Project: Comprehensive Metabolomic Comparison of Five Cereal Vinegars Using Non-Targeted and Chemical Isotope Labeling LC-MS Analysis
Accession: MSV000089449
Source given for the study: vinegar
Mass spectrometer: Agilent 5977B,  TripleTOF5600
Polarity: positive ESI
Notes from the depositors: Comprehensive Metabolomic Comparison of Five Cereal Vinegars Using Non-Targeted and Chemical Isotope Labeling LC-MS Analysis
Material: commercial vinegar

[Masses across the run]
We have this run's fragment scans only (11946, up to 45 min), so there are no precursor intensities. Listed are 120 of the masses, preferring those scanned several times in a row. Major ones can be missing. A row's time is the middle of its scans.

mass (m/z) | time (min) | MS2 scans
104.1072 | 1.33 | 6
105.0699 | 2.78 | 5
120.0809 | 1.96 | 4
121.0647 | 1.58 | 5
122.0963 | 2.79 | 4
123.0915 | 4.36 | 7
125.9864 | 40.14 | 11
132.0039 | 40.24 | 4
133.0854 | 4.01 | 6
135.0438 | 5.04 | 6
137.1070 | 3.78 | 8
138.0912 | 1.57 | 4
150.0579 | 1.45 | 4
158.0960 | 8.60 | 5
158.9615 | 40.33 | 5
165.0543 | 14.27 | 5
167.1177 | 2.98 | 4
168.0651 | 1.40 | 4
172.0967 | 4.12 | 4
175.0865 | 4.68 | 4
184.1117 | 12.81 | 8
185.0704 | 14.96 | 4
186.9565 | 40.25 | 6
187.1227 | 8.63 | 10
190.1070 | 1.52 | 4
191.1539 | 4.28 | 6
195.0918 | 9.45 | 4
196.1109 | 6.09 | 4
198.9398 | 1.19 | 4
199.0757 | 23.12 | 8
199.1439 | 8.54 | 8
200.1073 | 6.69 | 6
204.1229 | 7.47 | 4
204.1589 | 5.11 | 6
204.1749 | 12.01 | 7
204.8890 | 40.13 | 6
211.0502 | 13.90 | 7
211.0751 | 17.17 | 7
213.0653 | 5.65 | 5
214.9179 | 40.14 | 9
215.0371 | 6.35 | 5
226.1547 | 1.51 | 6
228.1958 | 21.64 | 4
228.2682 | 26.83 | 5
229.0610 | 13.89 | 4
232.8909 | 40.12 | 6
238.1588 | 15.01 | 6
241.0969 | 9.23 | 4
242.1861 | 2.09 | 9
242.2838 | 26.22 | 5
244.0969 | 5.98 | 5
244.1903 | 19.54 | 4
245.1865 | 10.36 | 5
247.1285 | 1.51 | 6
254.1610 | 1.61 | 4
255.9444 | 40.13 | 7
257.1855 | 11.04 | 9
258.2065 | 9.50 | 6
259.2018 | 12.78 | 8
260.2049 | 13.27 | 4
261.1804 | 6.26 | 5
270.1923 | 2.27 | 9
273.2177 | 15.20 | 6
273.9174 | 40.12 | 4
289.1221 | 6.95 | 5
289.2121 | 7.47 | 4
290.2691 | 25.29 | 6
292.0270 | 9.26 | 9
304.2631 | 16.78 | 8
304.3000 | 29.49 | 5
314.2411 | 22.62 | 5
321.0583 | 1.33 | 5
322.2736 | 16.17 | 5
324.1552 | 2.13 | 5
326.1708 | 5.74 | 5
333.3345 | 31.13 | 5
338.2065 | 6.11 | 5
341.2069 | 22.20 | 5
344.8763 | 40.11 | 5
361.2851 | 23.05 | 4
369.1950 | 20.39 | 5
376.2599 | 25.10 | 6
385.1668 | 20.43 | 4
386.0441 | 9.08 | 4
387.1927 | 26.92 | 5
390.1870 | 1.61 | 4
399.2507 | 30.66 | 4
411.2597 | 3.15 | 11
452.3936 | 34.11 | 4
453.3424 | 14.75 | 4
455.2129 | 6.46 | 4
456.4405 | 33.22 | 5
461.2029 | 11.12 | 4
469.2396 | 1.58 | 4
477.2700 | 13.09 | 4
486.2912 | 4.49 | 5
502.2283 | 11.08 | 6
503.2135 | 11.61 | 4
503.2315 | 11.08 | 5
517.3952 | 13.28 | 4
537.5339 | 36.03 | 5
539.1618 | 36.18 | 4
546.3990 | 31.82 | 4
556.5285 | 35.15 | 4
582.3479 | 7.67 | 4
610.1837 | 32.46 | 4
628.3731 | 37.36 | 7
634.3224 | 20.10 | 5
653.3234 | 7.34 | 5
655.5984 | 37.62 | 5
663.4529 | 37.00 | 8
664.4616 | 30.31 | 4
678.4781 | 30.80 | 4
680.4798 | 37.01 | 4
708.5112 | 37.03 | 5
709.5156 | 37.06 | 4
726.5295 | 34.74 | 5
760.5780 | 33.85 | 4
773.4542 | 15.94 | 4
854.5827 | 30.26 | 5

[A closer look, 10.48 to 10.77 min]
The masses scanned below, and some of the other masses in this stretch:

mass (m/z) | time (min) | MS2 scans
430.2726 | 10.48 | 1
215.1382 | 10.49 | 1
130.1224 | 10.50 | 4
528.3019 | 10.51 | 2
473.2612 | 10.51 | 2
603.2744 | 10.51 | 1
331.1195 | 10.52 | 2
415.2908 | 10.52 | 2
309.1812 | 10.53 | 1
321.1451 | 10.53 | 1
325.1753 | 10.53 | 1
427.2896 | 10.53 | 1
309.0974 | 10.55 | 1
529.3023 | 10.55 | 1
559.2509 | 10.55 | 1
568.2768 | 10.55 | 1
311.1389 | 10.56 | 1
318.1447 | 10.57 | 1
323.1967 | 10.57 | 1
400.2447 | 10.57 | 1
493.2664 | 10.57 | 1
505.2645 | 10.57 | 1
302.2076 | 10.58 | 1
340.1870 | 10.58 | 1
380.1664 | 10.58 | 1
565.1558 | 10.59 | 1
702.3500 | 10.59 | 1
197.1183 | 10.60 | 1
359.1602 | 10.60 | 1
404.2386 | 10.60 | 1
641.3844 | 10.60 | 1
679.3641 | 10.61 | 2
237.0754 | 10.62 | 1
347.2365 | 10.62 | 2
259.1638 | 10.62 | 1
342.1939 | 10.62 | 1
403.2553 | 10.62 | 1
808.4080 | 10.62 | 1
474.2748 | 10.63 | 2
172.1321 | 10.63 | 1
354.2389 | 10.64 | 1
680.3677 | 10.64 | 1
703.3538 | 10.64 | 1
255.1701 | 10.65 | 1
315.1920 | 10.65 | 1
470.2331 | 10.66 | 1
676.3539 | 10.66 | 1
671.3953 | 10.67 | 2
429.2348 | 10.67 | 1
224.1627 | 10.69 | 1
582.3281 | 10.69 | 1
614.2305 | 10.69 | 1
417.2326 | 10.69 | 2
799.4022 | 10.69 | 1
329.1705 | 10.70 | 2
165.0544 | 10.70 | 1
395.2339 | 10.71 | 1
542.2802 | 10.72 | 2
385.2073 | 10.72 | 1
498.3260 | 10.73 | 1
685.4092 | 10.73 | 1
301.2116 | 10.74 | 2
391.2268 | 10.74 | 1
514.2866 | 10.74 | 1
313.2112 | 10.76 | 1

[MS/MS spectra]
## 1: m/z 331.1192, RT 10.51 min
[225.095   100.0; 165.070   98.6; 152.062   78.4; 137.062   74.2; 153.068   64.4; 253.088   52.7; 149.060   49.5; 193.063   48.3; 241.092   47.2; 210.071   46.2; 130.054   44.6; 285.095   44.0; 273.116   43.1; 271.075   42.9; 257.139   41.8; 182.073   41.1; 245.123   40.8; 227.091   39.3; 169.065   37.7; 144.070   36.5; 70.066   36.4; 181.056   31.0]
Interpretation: By mass alone: 70.066 C4H8N+. Commonly read as 70.066 (proline immonium), though other structures fit. No confident formula. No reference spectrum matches.

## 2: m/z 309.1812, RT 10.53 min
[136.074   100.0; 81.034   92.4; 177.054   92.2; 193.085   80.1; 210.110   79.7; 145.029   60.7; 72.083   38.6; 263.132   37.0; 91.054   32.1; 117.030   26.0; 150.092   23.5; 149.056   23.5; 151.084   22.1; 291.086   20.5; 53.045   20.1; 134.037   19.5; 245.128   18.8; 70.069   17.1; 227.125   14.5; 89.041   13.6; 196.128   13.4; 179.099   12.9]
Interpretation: Best ion formula, uncertain: C16H25N2O4+. Confidence 0.59.
Ranked candidates for C16H24N2O4 [M+H]+: CCCC(N)C(=O)NC(Cc1ccc(O)cc1)C(=O)OCC (0.13); other (0.87)
Peak formulas, by exact mass: 81.034 C5H5O+; 91.054 C7H7+; 117.030 C3H5N2O3+; 134.037 C8H6O2+•; 145.029 C9H5O2+; 149.056 C4H9N2O4+; 150.092 C9H12NO+; 177.054 C10H9O3+; 245.128 C14H17N2O2+

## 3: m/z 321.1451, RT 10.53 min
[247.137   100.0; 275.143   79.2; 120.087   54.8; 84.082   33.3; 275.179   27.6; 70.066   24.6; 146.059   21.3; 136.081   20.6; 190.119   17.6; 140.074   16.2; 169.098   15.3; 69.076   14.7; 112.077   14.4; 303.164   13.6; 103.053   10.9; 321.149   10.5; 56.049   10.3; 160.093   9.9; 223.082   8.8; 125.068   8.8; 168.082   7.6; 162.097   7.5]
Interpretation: By mass alone: 112.077 C6H10NO+, 70.066 C4H8N+, 56.049 C3H6N+. Commonly read as 70.066 (proline immonium), though other structures fit. No confident formula. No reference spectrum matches.

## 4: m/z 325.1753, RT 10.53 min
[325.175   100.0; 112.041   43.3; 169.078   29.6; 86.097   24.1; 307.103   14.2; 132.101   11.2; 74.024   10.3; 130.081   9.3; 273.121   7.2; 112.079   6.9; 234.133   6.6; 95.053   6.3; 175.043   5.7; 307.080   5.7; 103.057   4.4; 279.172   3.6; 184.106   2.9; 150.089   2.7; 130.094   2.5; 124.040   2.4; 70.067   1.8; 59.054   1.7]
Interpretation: Best ion formula, uncertain: C16H25N2O5+. The call may need more than this one scan.

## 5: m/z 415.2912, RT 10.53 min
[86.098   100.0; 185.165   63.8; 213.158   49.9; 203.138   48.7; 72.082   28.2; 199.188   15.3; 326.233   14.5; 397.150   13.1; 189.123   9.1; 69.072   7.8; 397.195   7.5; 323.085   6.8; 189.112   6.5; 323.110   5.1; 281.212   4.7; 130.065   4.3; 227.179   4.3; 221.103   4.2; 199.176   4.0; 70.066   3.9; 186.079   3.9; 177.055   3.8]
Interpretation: Likely formula C20H38N4O5 ([M+H]+, ion C20H39N4O5+). Confidence 0.95. Class: Polypeptides.
Peak formulas, by exact mass: 72.082 C4H10N+; 86.098 C5H12N+; 130.065 C9H8N+; 185.165 C10H21N2O+; 189.112 C9H17O4+; 189.123 C8H17N2O3+; 221.103 C10H13N4O2+; 227.179 C17H23+; 281.212 C17H29O3+; 326.233 C18H32NO4+

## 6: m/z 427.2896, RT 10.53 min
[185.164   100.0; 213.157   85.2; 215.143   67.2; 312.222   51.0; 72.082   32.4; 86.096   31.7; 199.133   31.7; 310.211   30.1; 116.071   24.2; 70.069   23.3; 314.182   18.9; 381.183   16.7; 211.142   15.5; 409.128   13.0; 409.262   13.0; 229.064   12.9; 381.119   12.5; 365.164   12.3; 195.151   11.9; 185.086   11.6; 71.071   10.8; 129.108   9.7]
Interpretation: By mass alone: 116.071 C5H10NO2+, 86.096 C5H12N+. Commonly read as 86.096 (leucine or isoleucine immonium), though other structures fit. No confident formula. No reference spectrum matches.

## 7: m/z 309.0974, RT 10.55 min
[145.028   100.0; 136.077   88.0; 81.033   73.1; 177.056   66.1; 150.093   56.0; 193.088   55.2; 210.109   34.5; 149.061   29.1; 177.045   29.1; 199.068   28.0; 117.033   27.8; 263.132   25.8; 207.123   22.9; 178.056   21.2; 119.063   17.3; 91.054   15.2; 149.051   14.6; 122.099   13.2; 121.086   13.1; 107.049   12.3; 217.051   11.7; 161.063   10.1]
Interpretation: Best ion formula, uncertain: C15H17O7+.

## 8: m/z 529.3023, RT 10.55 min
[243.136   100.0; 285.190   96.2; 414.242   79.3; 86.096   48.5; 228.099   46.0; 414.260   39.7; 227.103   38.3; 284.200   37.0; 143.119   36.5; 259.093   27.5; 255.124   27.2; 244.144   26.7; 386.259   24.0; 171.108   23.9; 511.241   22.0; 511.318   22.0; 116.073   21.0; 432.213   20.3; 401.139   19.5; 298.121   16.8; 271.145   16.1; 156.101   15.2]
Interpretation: Best ion formula, uncertain: C24H42N5O8+. The selected precursor is its M+1 isotope peak. Confidence 0.69.

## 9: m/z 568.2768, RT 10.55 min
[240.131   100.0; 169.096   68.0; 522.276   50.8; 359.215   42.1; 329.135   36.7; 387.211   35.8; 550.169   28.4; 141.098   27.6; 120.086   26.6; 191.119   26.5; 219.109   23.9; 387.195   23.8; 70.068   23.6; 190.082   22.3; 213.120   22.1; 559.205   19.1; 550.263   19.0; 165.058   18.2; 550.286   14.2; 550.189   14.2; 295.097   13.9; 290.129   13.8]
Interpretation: Losses from the precursor: CH2O2 to 522.276. No confident formula. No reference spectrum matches.

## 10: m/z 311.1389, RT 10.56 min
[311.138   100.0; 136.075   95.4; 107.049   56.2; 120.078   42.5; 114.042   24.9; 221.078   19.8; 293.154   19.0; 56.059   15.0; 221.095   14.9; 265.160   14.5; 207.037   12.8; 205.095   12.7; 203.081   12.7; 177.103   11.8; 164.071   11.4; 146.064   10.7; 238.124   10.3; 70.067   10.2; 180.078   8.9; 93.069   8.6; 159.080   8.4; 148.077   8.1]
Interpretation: Likely formula C18H18N2O3 ([M+H]+, ion C18H19N2O3+). Confidence 0.82.
Ranked candidates for C18H18N2O3 [M+H]+: cyclo(L-Tyr-Phe), O=C1NC(Cc2ccc(O)cc2)C(=O)NC1Cc1ccccc1 (0.29); other (0.71)
Peak formulas, by exact mass: 93.069 C7H9+; 107.049 C7H7O+; 136.075 C8H10NO+; 159.080 C11H11O+; 164.071 C9H10NO2+; 177.103 C10H13N2O+; 203.081 C11H11N2O2+; 221.095 C16H13O+; 238.124 C16H16NO+; 311.138 C18H19N2O3+ (precursor)

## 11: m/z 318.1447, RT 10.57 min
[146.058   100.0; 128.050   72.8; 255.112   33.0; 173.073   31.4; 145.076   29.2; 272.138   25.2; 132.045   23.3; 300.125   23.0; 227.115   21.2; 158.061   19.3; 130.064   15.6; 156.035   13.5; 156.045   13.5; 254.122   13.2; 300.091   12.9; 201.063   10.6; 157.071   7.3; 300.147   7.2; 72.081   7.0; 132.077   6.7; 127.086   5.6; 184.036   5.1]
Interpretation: Likely formula C16H19N3O4 ([M+H]+, ion C16H20N3O4+). Confidence 0.84.
Peak formulas, by exact mass: 72.081 C4H10N+; 127.086 C6H11N2O+; 128.050 C9H6N+; 132.045 C8H6NO+; 132.077 C4H10N3O2+; 145.076 C9H9N2+; 156.045 C10H6NO+; 158.061 C10H8NO+; 173.073 C10H9N2O+; 184.036 C6H6N3O4+; 227.115 C11H17NO4+•; 255.112 C15H15N2O2+; 272.138 C15H18N3O2+

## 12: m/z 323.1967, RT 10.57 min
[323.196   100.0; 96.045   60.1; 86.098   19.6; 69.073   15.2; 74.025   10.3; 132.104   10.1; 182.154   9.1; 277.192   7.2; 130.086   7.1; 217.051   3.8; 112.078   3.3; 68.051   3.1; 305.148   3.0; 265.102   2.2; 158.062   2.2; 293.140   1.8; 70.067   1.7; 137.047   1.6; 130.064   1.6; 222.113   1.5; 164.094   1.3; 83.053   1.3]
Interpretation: Ion formula C17H27N2O4+; adduct and structure open. Confidence 0.98. Class: Carboxylic acids and derivatives.
Peak formulas, by exact mass: 68.051 C4H6N+; 74.025 C2H4NO2+; 86.098 C5H12N+; 96.045 C5H6NO+; 130.086 C6H12NO2+; 182.154 C11H20NO+; 277.192 C16H25N2O2+; 323.196 C17H27N2O4+ (precursor)

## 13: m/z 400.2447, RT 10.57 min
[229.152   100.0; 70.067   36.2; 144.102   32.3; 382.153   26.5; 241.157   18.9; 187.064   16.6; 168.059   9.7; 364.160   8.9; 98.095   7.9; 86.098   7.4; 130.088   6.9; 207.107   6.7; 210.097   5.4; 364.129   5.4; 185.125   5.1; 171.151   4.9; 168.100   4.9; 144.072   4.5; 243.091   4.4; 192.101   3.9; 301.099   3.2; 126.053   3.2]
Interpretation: Likely formula C19H33N3O6 ([M+H]+, ion C19H34N3O6+).

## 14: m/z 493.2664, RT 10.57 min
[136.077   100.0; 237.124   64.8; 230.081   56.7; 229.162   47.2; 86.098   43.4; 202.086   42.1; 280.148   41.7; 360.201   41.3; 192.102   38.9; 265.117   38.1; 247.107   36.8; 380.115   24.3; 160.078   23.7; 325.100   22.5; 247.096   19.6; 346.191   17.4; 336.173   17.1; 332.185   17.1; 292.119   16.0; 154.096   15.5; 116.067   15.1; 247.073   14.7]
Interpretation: By mass alone: 136.077 C8H10NO+, 86.098 C5H12N+. Commonly read as 136.077 (tyrosine immonium), 86.098 (leucine or isoleucine immonium), though other structures fit. No confident formula. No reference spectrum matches.

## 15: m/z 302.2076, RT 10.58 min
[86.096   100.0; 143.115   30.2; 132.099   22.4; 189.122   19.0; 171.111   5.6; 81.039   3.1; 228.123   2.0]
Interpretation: Best ion formula, uncertain: C14H28N3O4+. The call may need more than this one scan. Confidence 0.64.
Peak formulas, by exact mass: 86.096 C5H12N+

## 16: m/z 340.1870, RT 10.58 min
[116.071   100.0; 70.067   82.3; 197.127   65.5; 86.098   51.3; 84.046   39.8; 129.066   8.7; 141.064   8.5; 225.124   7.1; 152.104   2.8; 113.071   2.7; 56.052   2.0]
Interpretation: By mass alone: 116.071 C5H10NO2+, 86.098 C5H12N+. Commonly read as 86.098 (leucine or isoleucine immonium), though other structures fit. No confident formula. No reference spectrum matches.

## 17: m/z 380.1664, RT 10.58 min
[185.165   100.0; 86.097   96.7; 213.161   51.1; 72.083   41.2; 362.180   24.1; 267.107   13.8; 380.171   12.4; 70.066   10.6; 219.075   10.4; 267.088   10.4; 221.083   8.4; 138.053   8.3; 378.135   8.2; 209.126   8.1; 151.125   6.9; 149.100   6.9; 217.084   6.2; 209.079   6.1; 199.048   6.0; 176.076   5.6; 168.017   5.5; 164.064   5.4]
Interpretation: By mass alone: 86.097 C5H12N+, 70.066 C4H8N+. Commonly read as 86.097 (leucine or isoleucine immonium), though other structures fit. No confident formula. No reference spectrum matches.

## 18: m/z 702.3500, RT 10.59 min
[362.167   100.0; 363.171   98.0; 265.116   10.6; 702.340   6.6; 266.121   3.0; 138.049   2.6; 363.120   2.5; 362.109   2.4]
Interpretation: Ranked ion formulas (unconfirmed): C41H47F3N3O4+ 0.83; C32H57NNaO12S+ 0.10. If right, neutral C41H46F3N3O4, [M+H]+. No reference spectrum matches.

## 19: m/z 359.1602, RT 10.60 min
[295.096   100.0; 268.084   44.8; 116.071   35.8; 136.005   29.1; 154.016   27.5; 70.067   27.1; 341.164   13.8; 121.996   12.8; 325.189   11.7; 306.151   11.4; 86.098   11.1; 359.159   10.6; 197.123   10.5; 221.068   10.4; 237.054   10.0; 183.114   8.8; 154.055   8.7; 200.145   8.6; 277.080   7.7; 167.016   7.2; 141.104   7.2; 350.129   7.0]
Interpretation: Best ion formula, uncertain: C19H23N2O5+. Confidence 0.54.
Peak formulas, by exact mass: 86.098 C5H12N+; 116.071 C5H10NO2+; 183.114 C9H15N2O2+; 200.145 C14H18N+; 221.068 C11H11NO4+•; 268.084 C15H12N2O3+•; 295.096 C18H15O4+; 359.159 C19H23N2O5+ (precursor)

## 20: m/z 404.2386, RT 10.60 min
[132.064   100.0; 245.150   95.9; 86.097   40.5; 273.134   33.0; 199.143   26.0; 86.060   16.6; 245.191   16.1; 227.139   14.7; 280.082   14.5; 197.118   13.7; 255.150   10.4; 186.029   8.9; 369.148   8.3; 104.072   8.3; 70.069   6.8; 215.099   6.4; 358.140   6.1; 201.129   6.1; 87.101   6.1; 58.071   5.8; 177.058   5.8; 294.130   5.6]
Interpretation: Best ion formula, uncertain: C18H34N3O7+. Confidence 0.60.
Peak formulas, by exact mass: 86.060 C4H8NO+; 86.097 C5H12N+; 197.118 C11H17O3+; 201.129 C14H17O+; 227.139 C11H19N2O3+; 245.150 C11H21N2O4+; 245.191 C17H25O+; 255.150 C16H19N2O+; 273.134 C13H21O6+; 294.130 C10H20N3O7+

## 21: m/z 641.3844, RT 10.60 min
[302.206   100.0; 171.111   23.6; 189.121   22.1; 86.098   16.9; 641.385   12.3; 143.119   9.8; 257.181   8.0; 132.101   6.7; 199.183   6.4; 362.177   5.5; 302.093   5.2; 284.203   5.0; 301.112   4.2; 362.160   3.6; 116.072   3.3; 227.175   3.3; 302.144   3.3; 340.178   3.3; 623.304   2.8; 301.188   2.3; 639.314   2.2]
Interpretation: By mass alone: 143.119 C7H15N2O+, 86.098 C5H12N+. Commonly read as 86.098 (leucine or isoleucine immonium), though other structures fit. No confident formula. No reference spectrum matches.

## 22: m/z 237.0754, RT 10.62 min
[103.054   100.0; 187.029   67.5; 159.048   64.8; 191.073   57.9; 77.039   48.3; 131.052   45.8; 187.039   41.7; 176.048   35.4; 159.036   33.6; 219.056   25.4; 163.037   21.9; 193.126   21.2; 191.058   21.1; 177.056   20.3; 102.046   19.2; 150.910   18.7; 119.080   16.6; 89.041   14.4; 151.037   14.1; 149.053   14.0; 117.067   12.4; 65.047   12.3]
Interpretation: Likely formula C12H12O5 ([M+H]+, ion C12H13O5+). Some main peaks are unassigned, so the spectrum may be mixed.

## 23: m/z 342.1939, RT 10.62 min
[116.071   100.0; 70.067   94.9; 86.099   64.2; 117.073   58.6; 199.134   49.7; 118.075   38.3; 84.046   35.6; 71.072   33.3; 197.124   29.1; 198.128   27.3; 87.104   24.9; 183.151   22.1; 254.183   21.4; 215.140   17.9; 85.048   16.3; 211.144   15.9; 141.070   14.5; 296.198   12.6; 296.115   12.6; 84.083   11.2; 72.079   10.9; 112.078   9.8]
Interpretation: By mass alone: 141.070 C11H9+, 116.071 C5H10NO2+. No confident formula. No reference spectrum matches.

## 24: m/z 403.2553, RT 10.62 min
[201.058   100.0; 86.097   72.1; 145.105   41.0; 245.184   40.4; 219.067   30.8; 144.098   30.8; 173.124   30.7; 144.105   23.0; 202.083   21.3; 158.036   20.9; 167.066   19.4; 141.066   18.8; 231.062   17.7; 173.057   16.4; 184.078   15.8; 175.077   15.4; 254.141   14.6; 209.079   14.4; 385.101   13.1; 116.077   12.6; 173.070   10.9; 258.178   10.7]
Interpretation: By mass alone: 86.097 C5H12N+. Commonly read as 86.097 (leucine or isoleucine immonium), though other structures fit. No confident formula. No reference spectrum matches.

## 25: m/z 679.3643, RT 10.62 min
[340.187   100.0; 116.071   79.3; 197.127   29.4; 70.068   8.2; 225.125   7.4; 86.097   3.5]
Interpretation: Ion formula C32H51N6O10+; adduct and structure open. Confidence 0.97. Class: Polypeptides.
Peak formulas, by exact mass: 116.071 C5H10NO2+; 197.127 C8H15N5O+•; 225.125 C11H17N2O3+; 340.187 C16H26N3O5+

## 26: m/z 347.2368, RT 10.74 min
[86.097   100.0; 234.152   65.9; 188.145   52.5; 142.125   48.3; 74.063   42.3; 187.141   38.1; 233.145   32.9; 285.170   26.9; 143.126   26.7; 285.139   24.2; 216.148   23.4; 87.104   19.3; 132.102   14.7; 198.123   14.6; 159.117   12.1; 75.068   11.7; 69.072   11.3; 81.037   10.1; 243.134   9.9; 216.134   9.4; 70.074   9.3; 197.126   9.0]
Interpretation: Ion formula C16H32N3O5+; adduct and structure open. The selected precursor is its M+1 isotope peak.

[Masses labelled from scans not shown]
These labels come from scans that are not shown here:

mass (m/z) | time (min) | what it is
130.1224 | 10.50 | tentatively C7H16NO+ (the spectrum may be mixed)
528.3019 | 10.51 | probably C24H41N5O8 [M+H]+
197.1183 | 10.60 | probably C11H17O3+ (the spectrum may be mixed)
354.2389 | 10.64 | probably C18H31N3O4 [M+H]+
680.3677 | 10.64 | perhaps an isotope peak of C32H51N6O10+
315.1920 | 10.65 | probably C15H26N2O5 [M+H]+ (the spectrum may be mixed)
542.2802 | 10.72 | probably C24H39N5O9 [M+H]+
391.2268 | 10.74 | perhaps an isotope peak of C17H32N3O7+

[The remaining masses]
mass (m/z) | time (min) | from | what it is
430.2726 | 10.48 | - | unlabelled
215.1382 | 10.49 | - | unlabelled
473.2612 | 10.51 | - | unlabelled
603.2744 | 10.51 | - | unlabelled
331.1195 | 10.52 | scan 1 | unlabelled
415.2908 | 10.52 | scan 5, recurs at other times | probably C20H38N4O5 [M+H]+ (perhaps background, or a peak's tail)
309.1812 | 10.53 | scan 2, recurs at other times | tentatively C16H25N2O4+ (perhaps background, or a peak's tail)
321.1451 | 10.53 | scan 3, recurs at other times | unlabelled (perhaps background, or a peak's tail)
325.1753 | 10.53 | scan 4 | tentatively C16H25N2O5+
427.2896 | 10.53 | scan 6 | unlabelled
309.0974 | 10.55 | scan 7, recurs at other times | tentatively C15H17O7+ (perhaps background, or a peak's tail)
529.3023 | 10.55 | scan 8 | perhaps an isotope peak of C24H42N5O8+
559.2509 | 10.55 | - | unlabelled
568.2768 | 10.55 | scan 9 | unlabelled
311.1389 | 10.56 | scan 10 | probably C18H18N2O3 [M+H]+
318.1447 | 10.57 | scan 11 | probably C16H19N3O4 [M+H]+
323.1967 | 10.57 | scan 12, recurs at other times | C17H27N2O4+ (perhaps background, or a peak's tail)
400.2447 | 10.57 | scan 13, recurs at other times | probably C19H33N3O6 [M+H]+ (perhaps background, or a peak's tail)
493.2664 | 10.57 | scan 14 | unlabelled
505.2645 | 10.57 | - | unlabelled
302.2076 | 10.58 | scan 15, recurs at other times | tentatively C14H28N3O4+ (perhaps background, or a peak's tail)
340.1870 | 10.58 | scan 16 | unlabelled
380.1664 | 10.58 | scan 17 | unlabelled
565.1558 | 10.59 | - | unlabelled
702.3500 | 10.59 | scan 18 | unlabelled
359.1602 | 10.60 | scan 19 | tentatively C19H23N2O5+
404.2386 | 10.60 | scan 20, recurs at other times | tentatively C18H34N3O7+ (perhaps background, or a peak's tail)
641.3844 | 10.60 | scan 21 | unlabelled
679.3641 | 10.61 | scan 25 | C32H51N6O10+
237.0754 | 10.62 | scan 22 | probably C12H12O5 [M+H]+ (the spectrum may be mixed)
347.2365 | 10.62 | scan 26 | perhaps an isotope peak of C16H32N3O5+
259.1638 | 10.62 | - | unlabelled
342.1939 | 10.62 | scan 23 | unlabelled
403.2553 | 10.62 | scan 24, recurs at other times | unlabelled (perhaps background, or a peak's tail)
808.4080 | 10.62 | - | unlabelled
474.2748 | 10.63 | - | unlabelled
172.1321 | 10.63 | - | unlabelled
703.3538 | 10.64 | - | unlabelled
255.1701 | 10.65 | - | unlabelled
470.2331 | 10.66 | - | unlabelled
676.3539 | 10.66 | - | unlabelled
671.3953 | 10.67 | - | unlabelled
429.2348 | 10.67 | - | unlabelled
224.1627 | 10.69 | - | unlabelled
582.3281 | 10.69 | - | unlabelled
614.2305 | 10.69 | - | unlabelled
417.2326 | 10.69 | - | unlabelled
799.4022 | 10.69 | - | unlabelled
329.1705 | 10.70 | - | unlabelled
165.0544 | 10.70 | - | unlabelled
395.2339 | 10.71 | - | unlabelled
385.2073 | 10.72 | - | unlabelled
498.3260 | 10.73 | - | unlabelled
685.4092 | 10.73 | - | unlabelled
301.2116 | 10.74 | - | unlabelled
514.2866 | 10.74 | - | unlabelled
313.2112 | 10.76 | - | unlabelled